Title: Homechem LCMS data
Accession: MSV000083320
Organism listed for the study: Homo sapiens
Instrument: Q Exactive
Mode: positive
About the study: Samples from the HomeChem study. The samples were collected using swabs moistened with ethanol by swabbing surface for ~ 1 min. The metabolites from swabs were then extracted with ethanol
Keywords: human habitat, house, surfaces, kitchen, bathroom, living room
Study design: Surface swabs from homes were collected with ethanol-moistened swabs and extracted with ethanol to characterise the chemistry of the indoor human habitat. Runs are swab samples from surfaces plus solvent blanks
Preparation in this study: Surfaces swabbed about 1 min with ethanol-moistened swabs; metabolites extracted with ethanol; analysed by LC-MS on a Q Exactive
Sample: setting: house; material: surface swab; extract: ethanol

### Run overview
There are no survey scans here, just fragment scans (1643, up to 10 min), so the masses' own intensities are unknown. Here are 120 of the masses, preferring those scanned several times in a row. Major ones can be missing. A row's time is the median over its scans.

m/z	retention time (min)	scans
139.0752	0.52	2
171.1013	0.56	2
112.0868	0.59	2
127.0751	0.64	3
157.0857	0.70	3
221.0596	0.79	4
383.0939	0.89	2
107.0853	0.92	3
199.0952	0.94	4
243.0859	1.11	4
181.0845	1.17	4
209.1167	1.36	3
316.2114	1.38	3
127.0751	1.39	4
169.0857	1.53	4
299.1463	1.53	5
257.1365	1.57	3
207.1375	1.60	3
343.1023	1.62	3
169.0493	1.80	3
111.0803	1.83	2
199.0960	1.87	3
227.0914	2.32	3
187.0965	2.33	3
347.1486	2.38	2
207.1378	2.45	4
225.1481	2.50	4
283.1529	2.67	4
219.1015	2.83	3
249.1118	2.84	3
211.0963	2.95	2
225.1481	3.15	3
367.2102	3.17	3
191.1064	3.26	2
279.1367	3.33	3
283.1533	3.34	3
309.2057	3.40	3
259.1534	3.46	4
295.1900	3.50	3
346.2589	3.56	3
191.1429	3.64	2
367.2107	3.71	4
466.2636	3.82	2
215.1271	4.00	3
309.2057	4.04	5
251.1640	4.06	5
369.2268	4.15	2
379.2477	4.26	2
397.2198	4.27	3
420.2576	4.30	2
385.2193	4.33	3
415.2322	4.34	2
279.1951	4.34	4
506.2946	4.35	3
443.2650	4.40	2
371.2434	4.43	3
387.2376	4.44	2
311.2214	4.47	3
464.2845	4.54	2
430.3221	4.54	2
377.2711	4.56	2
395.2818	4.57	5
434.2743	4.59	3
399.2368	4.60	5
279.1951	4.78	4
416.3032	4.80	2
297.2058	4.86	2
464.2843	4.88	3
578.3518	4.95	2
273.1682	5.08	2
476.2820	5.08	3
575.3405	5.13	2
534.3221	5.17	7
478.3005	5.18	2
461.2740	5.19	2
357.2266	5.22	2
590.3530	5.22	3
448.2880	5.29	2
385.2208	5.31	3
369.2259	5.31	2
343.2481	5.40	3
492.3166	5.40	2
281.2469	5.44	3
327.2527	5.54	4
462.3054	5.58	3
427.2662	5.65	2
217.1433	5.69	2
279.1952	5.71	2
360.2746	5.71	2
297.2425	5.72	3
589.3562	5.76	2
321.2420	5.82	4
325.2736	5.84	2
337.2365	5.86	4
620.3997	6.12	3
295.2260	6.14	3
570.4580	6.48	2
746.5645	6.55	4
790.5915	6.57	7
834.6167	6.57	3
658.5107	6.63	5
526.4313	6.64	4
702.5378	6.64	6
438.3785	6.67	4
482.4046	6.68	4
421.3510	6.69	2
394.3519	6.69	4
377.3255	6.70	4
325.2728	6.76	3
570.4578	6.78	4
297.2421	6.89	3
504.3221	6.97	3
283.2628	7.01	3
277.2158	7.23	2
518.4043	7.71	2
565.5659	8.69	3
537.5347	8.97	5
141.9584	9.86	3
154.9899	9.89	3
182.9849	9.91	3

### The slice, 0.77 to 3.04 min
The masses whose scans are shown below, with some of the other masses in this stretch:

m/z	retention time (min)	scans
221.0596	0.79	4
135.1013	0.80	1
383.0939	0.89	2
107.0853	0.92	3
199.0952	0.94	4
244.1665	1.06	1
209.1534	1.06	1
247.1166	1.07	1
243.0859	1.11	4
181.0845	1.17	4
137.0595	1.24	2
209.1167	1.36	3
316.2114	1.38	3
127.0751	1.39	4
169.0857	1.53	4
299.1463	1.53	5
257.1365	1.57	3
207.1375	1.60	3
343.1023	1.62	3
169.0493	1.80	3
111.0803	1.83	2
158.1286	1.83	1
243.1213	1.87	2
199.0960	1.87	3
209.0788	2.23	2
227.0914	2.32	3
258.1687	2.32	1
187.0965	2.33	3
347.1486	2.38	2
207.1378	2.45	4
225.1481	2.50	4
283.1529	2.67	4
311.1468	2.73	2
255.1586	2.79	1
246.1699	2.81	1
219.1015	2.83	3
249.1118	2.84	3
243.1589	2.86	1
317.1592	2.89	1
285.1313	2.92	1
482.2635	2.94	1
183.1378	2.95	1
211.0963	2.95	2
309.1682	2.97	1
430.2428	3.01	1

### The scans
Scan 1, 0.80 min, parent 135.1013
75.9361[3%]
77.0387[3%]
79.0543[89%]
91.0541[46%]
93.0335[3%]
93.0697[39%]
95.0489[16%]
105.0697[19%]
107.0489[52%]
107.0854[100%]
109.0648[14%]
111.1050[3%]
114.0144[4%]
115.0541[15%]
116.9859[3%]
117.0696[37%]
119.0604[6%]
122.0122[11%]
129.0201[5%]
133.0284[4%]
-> Ion formula C6H15O3+; adduct and structure open.

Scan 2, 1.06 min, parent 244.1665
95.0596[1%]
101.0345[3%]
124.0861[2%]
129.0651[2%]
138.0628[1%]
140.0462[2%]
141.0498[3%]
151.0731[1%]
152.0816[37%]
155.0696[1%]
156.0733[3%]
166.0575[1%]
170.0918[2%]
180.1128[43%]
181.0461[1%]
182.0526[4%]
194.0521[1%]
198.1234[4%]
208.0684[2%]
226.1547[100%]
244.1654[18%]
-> Formula candidates: C11H22N3O3+, score 0.49. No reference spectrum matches.

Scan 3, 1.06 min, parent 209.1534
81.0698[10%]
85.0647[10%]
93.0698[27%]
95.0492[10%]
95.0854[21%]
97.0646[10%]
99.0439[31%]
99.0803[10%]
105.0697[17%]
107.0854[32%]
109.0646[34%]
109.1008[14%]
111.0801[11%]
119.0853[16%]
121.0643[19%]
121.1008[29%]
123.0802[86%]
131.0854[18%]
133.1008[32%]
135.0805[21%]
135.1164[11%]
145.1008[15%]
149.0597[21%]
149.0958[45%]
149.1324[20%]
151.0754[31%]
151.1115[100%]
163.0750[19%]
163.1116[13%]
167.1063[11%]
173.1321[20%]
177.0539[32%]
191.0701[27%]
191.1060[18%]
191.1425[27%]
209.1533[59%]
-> C13H21O2+; most likely C13H20O2 as [M+H]+. No structure assigned. (p = 0.77).
Peak formulas, by exact mass:
209.1533: precursor
191.1425: C13H19O+ loss of H2O
173.1321: C13H17+ loss of 2 H2O
167.1063: C10H15O2+ loss of C3H6
163.1116: C11H15O+ loss of C2H6O
151.1115: C10H15O+ loss of C3H6O
151.0754: C9H11O2+ loss of C4H10
149.1324: C11H17+ loss of C2H4O2
149.0958: C10H13O+ loss of C3H8O
145.1008: C11H13+
135.1164: C10H15+ loss of C3H6O2
133.1008: C10H13+ loss of C3H8O2
131.0854: C10H11+
121.0643: C8H9O+ loss of C5H12O
119.0853: C9H11+ loss of C4H10O2
111.0801: C7H11O+ loss of C6H10O
109.1008: C8H13+
109.0646: C7H9O+
107.0854: C8H11+
105.0697: C8H9+
99.0803: C6H11O+
99.0439: C5H7O2+
97.0646: C6H9O+
95.0854: C7H11+
95.0492: C6H7O+
93.0698: C7H9+
85.0647: C5H9O+
81.0698: C6H9+

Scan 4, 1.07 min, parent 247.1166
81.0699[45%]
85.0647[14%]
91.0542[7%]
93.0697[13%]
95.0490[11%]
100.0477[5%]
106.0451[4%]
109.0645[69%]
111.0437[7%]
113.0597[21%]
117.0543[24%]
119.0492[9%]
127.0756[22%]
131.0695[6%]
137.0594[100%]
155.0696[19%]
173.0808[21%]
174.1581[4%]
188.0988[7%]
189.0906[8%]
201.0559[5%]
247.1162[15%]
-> C11H19O6+; most likely C11H18O6 as [M+H]+. No structure assigned. (p = 0.75).
Peak formulas, by exact mass:
247.1162: precursor
173.0808: C8H13O4+ loss of C3H6O2
155.0696: C8H11O3+ loss of C3H8O3
137.0594: C8H9O2+
131.0695: C6H11O3+
127.0756: C7H11O2+
119.0492: C8H7O+
117.0543: C5H9O3+
113.0597: C6H9O2+
111.0437: C6H7O2+
109.0645: C7H9O+
95.0490: C6H7O+
93.0697: C7H9+
91.0542: C7H7+
85.0647: C5H9O+
81.0699: C6H9+

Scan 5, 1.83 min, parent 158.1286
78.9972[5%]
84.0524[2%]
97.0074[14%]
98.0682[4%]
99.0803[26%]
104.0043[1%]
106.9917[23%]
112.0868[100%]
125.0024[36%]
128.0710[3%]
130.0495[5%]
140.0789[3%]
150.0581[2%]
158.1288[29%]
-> Tentative composition C7H16N3O+. This scan alone may not settle the call. (p = 0.73).
Peak formulas, by exact mass:
158.1288: precursor
112.0868: C5H10N3+ loss of C2H6O
99.0803: C6H11O+ loss of CH5N3

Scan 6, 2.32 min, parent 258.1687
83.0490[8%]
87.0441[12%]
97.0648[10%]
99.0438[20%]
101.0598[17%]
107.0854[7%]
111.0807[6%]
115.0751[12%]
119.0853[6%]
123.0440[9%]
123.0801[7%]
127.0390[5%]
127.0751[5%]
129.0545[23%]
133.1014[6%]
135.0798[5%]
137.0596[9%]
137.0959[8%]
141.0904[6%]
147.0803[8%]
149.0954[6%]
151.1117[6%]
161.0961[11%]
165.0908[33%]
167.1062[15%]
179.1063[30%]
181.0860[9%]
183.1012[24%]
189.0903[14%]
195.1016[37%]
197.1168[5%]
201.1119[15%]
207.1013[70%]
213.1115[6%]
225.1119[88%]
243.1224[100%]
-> Precursor loses C3H9NO2 to 167.1062. Low-mass fragments fit 127.0390 C6H7O3+, 111.0807 C7H11O+, 107.0854 C8H11+, 101.0598 C5H9O2+, 87.0441 C4H7O2+. Formula: undetermined. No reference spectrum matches.

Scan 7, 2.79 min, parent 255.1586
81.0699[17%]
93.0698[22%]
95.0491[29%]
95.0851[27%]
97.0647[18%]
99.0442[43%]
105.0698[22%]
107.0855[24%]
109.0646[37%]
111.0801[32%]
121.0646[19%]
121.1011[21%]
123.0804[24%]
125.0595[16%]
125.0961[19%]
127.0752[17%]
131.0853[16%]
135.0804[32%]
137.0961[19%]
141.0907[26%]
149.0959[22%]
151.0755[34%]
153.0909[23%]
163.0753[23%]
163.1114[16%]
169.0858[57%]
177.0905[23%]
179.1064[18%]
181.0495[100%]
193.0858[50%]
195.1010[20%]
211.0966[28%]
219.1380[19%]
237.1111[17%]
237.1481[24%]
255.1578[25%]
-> C14H23O4+; most likely C14H22O4 as [M+H]+. No structure assigned. (p = 0.85).
Peak formulas, by exact mass:
255.1578: precursor
237.1481: C14H21O3+ loss of H2O
219.1380: C14H19O2+ loss of 2 H2O
211.0966: C11H15O4+ loss of C3H8
195.1010: C11H15O3+ loss of C3H8O
193.0858: C11H13O3+
179.1064: C11H15O2+ loss of C3H8O2
177.0905: C11H13O2+
169.0858: C9H13O3+ loss of C5H10O
163.1114: C11H15O+ loss of C3H8O3
153.0909: C9H13O2+
151.0755: C9H11O2+
149.0959: C10H13O+
141.0907: C8H13O2+
137.0961: C9H13O+
131.0853: C10H11+
127.0752: C7H11O2+
125.0595: C7H9O2+
121.0646: C8H9O+
111.0801: C7H11O+
109.0646: C7H9O+
107.0855: C8H11+
105.0698: C8H9+
99.0442: C5H7O2+
97.0647: C6H9O+
95.0851: C7H11+
95.0491: C6H7O+
93.0698: C7H9+
81.0699: C6H9+

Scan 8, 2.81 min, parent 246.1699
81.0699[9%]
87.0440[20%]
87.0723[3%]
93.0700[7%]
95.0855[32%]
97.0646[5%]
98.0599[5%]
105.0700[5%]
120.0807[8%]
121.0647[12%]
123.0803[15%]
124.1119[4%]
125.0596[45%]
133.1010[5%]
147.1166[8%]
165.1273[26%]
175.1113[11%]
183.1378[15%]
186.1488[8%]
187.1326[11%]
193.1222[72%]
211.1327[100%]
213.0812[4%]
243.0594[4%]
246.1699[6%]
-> C12H24NO4+; most likely C12H20O4 as [M+NH4]+. No structure assigned. (p = 0.95).
Peak formulas, by exact mass:
246.1699: precursor
211.1327: C12H19O3+ loss of H2O + NH3
193.1222: C12H17O2+ loss of 2 H2O + NH3
187.1326: C10H19O3+ loss of C2H5NO
186.1488: C10H20NO2+ loss of C2H4O2
183.1378: C11H19O2+ loss of CH5NO2
175.1113: C12H15O+
165.1273: C11H17O+
147.1166: C11H15+
133.1010: C10H13+
125.0596: C7H9O2+
121.0647: C8H9O+
105.0700: C8H9+
97.0646: C6H9O+
95.0855: C7H11+
93.0700: C7H9+
87.0440: C4H7O2+
81.0699: C6H9+

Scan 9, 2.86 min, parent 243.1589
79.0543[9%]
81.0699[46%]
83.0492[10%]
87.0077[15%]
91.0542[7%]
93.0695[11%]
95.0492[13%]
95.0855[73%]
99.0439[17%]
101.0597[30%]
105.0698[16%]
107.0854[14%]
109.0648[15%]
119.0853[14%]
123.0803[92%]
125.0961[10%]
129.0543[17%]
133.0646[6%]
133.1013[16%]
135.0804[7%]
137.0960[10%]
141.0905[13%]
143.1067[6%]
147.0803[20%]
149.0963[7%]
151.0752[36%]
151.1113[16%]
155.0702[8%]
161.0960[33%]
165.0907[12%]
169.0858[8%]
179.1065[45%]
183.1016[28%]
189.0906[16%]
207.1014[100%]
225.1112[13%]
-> C13H23O4+; most likely C13H22O4 as [M+H]+. No structure assigned. (p = 0.79).
Peak formulas, by exact mass:
183.1016: C10H15O3+ loss of C3H8O
179.1065: C11H15O2+
169.0858: C9H13O3+ loss of C4H10O
165.0907: C10H13O2+
161.0960: C11H13O+
155.0702: C8H11O3+ loss of C5H12O
151.1113: C10H15O+ loss of C3H8O3
149.0963: C10H13O+
147.0803: C10H11O+
143.1067: C8H15O2+
141.0905: C8H13O2+
137.0960: C9H13O+
133.1013: C10H13+
133.0646: C9H9O+
129.0543: C6H9O3+
119.0853: C9H11+
109.0648: C7H9O+
107.0854: C8H11+
105.0698: C8H9+
101.0597: C5H9O2+
99.0439: C5H7O2+
95.0855: C7H11+
95.0492: C6H7O+
93.0695: C7H9+
91.0542: C7H7+
87.0077: C3H3O3+
83.0492: C5H7O+
81.0699: C6H9+
79.0543: C6H7+

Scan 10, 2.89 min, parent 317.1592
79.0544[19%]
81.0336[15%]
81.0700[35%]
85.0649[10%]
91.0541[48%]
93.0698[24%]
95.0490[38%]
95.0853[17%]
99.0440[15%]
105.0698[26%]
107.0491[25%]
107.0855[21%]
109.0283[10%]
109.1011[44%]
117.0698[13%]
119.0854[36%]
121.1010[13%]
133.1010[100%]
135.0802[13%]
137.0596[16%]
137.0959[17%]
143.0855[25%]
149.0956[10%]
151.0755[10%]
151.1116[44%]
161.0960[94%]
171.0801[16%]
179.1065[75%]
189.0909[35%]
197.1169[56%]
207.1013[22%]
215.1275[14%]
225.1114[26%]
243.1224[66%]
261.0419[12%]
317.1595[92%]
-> Tentative composition C15H25O7+. (p = 0.63).
Peak formulas, by exact mass:
317.1595: precursor
243.1224: C12H19O5+ loss of C3H6O2
225.1114: C12H17O4+ loss of C3H8O3
215.1275: C11H19O4+
207.1013: C12H15O3+
197.1169: C11H17O3+
189.0909: C12H13O2+
179.1065: C11H15O2+
171.0801: C12H11O+
161.0960: C11H13O+
151.1116: C10H15O+
151.0755: C9H11O2+
149.0956: C10H13O+
143.0855: C11H11+
137.0959: C9H13O+
137.0596: C8H9O2+
133.1010: C10H13+
119.0854: C9H11+
117.0698: C9H9+
109.1011: C8H13+
109.0283: C6H5O2+
107.0855: C8H11+
107.0491: C7H7O+
105.0698: C8H9+
99.0440: C5H7O2+
95.0853: C7H11+
95.0490: C6H7O+
93.0698: C7H9+
91.0541: C7H7+
85.0649: C5H9O+
81.0700: C6H9+
81.0336: C5H5O+
79.0544: C6H7+

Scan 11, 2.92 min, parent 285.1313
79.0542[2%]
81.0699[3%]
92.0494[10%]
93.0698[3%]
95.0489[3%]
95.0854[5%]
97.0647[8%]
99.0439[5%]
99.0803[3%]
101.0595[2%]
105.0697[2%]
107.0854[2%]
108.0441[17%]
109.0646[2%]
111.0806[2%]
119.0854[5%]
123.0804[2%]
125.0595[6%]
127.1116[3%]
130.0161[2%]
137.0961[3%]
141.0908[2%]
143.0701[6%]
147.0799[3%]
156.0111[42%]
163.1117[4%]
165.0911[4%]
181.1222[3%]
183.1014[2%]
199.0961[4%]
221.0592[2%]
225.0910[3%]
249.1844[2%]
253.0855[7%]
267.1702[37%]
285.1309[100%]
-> Tentative composition C14H21O6+. This ion alone may not settle the call.

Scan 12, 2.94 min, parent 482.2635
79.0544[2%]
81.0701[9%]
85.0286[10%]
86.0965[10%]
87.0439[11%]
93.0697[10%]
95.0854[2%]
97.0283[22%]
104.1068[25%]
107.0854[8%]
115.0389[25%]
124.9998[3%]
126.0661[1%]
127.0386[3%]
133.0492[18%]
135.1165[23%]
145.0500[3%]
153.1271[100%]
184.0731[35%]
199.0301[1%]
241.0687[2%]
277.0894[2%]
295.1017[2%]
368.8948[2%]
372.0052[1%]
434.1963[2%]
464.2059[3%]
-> Low-mass fragments fit 135.1165 C10H15+, 115.0389 C5H7O3+, 107.0854 C8H11+, 104.1068 C5H14NO+, 93.0697 C7H9+, 87.0439 C4H7O2+, 86.0965 C5H12N+, 85.0286 C4H5O2+, 81.0701 C6H9+. Often a marker: 104.1068 (choline); isomers are possible. Formula candidates: C27H36N3O5+, score 0.12; C25H41NO6P+, score 0.11. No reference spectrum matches.

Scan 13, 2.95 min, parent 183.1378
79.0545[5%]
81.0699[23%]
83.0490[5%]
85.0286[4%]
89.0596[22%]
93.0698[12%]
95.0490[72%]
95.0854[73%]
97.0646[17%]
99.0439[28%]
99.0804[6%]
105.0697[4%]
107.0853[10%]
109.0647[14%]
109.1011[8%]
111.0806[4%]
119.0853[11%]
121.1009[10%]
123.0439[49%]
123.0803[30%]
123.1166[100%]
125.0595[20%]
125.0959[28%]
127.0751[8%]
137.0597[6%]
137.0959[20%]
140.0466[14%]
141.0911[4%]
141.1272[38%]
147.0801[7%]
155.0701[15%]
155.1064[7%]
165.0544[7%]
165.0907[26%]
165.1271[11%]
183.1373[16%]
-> C11H19O2+; most likely C11H18O2 as [M+H]+. No structure assigned. (p = 0.83).
Chance of each structure for C11H18O2 [M+H]+:
6-(3-hexenyl)tetrahydro-2H-pyran-2-one, CCC=CCCC1CCCC(=O)O1: 11%
other: 89%
Peak formulas, by exact mass:
183.1373: precursor
165.1271: C11H17O+ loss of H2O
155.1064: C9H15O2+ loss of C2H4
141.1272: C9H17O+ loss of C2H2O
141.0911: C8H13O2+ loss of C3H6
137.0959: C9H13O+ loss of C2H6O
127.0751: C7H11O2+ loss of C4H8
125.0595: C7H9O2+ loss of C4H10
123.1166: C9H15+ loss of C2H4O2
119.0853: C9H11+
111.0806: C7H11O+ loss of C4H8O
109.1011: C8H13+ loss of C3H6O2
109.0647: C7H9O+ loss of C4H10O
107.0853: C8H11+ loss of C3H8O2
99.0804: C6H11O+ loss of C5H8O
99.0439: C5H7O2+ loss of C6H12
97.0646: C6H9O+ loss of C5H10O
95.0854: C7H11+ loss of C4H8O2
95.0490: C6H7O+ loss of C5H12O
93.0698: C7H9+ loss of C4H10O2
83.0490: C5H7O+
81.0699: C6H9+
79.0545: C6H7+

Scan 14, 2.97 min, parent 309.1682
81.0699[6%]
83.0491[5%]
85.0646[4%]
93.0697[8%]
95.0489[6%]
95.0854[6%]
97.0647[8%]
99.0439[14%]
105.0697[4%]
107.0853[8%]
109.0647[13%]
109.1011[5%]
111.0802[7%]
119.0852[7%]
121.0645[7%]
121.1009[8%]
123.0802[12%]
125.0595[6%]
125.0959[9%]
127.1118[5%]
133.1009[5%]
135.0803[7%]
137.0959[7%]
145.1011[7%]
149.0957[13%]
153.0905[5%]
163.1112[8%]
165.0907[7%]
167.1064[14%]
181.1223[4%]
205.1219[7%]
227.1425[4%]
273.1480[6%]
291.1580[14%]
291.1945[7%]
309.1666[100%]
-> Tentative composition C15H26NaO5+. (p = 0.64).
Peak formulas, by exact mass:
309.1666: precursor
291.1580: C15H24NaO4+ loss of H2O
205.1219: C13H17O2+
181.1223: C11H17O2+
167.1064: C10H15O2+
165.0907: C10H13O2+
163.1112: C11H15O+
153.0905: C9H13O2+
149.0957: C10H13O+
145.1011: C11H13+
137.0959: C9H13O+
133.1009: C10H13+
127.1118: C8H15O+
125.0595: C7H9O2+
121.0645: C8H9O+
119.0852: C9H11+
111.0802: C7H11O+
109.1011: C8H13+
109.0647: C7H9O+
107.0853: C8H11+
105.0697: C8H9+
99.0439: C5H7O2+
97.0647: C6H9O+
95.0854: C7H11+
95.0489: C6H7O+
93.0697: C7H9+
85.0646: C5H9O+
83.0491: C5H7O+
81.0699: C6H9+

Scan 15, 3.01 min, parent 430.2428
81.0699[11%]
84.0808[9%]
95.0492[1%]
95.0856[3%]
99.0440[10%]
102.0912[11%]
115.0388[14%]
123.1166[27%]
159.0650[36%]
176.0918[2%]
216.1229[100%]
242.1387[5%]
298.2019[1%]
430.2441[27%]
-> Likely COC(=O)CCC(=O)OCCN1C(C)(C)CC(OC(=O)CCC(=O)OC)CC1(C)C (C21H35NO8, [M+H]+). (p = 0.78). Likely class: Carboxylic acids and derivatives.
Chance of each structure for C21H35NO8 [M+H]+:
COC(=O)CCC(=O)OCCN1C(C)(C)CC(OC(=O)CCC(=O)OC)CC1(C)C: 78%
other: 22%
Peak formulas, by exact mass:
430.2441: precursor
242.1387: C12H20NO4+
216.1229: C10H18NO4+
159.0650: C7H11O4+ from *CCOC(=O)CCC(=O)OC
123.1166: C9H15+
115.0388: C5H7O3+ from *C(=O)CCC(=O)OC
102.0912: C5H12NO+
99.0440: C5H7O2+
84.0808: C5H10N+ tetrahydropyridinium (piperidine type)
81.0699: C6H9+

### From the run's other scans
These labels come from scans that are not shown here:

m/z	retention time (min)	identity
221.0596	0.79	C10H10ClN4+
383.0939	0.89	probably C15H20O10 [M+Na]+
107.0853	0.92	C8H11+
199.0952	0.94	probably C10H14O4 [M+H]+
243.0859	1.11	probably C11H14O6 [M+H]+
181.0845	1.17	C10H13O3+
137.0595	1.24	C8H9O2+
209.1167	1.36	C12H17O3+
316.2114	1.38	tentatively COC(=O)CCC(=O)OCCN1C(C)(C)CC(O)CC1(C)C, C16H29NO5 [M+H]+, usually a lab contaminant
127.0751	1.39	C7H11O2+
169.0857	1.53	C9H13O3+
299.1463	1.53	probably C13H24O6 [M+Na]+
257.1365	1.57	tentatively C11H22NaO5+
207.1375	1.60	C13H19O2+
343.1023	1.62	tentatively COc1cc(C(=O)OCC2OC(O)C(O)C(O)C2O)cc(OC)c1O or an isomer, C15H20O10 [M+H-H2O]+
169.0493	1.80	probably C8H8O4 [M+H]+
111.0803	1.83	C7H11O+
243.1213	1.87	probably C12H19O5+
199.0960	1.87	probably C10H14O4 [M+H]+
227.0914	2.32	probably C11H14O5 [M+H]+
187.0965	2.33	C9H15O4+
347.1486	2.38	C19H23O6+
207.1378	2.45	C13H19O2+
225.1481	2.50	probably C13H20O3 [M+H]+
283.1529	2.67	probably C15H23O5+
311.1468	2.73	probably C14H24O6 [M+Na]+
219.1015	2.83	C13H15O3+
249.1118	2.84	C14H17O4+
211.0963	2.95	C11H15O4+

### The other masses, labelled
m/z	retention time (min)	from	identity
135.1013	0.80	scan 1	probably C6H15O3+
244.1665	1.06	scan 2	unknown
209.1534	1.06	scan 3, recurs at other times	probably C13H20O2 [M+H]+ (perhaps background, or a peak's tail)
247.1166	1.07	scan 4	probably C11H18O6 [M+H]+
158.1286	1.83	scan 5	tentatively C7H16N3O+
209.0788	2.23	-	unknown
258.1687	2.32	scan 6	unknown
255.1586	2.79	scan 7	probably C14H22O4 [M+H]+
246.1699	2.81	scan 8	probably C12H20O4 [M+NH4]+
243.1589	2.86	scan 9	probably C13H22O4 [M+H]+
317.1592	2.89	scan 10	tentatively C15H25O7+
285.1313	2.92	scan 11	tentatively C14H21O6+
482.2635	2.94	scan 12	unknown
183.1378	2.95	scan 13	probably C11H18O2 [M+H]+
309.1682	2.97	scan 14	tentatively C15H26NaO5+
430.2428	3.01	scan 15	likely COC(=O)CCC(=O)OCCN1C(C)(C)CC(OC(=O)CCC(=O)OC)CC1(C)C, C21H35NO8 [M+H]+, usually a lab contaminant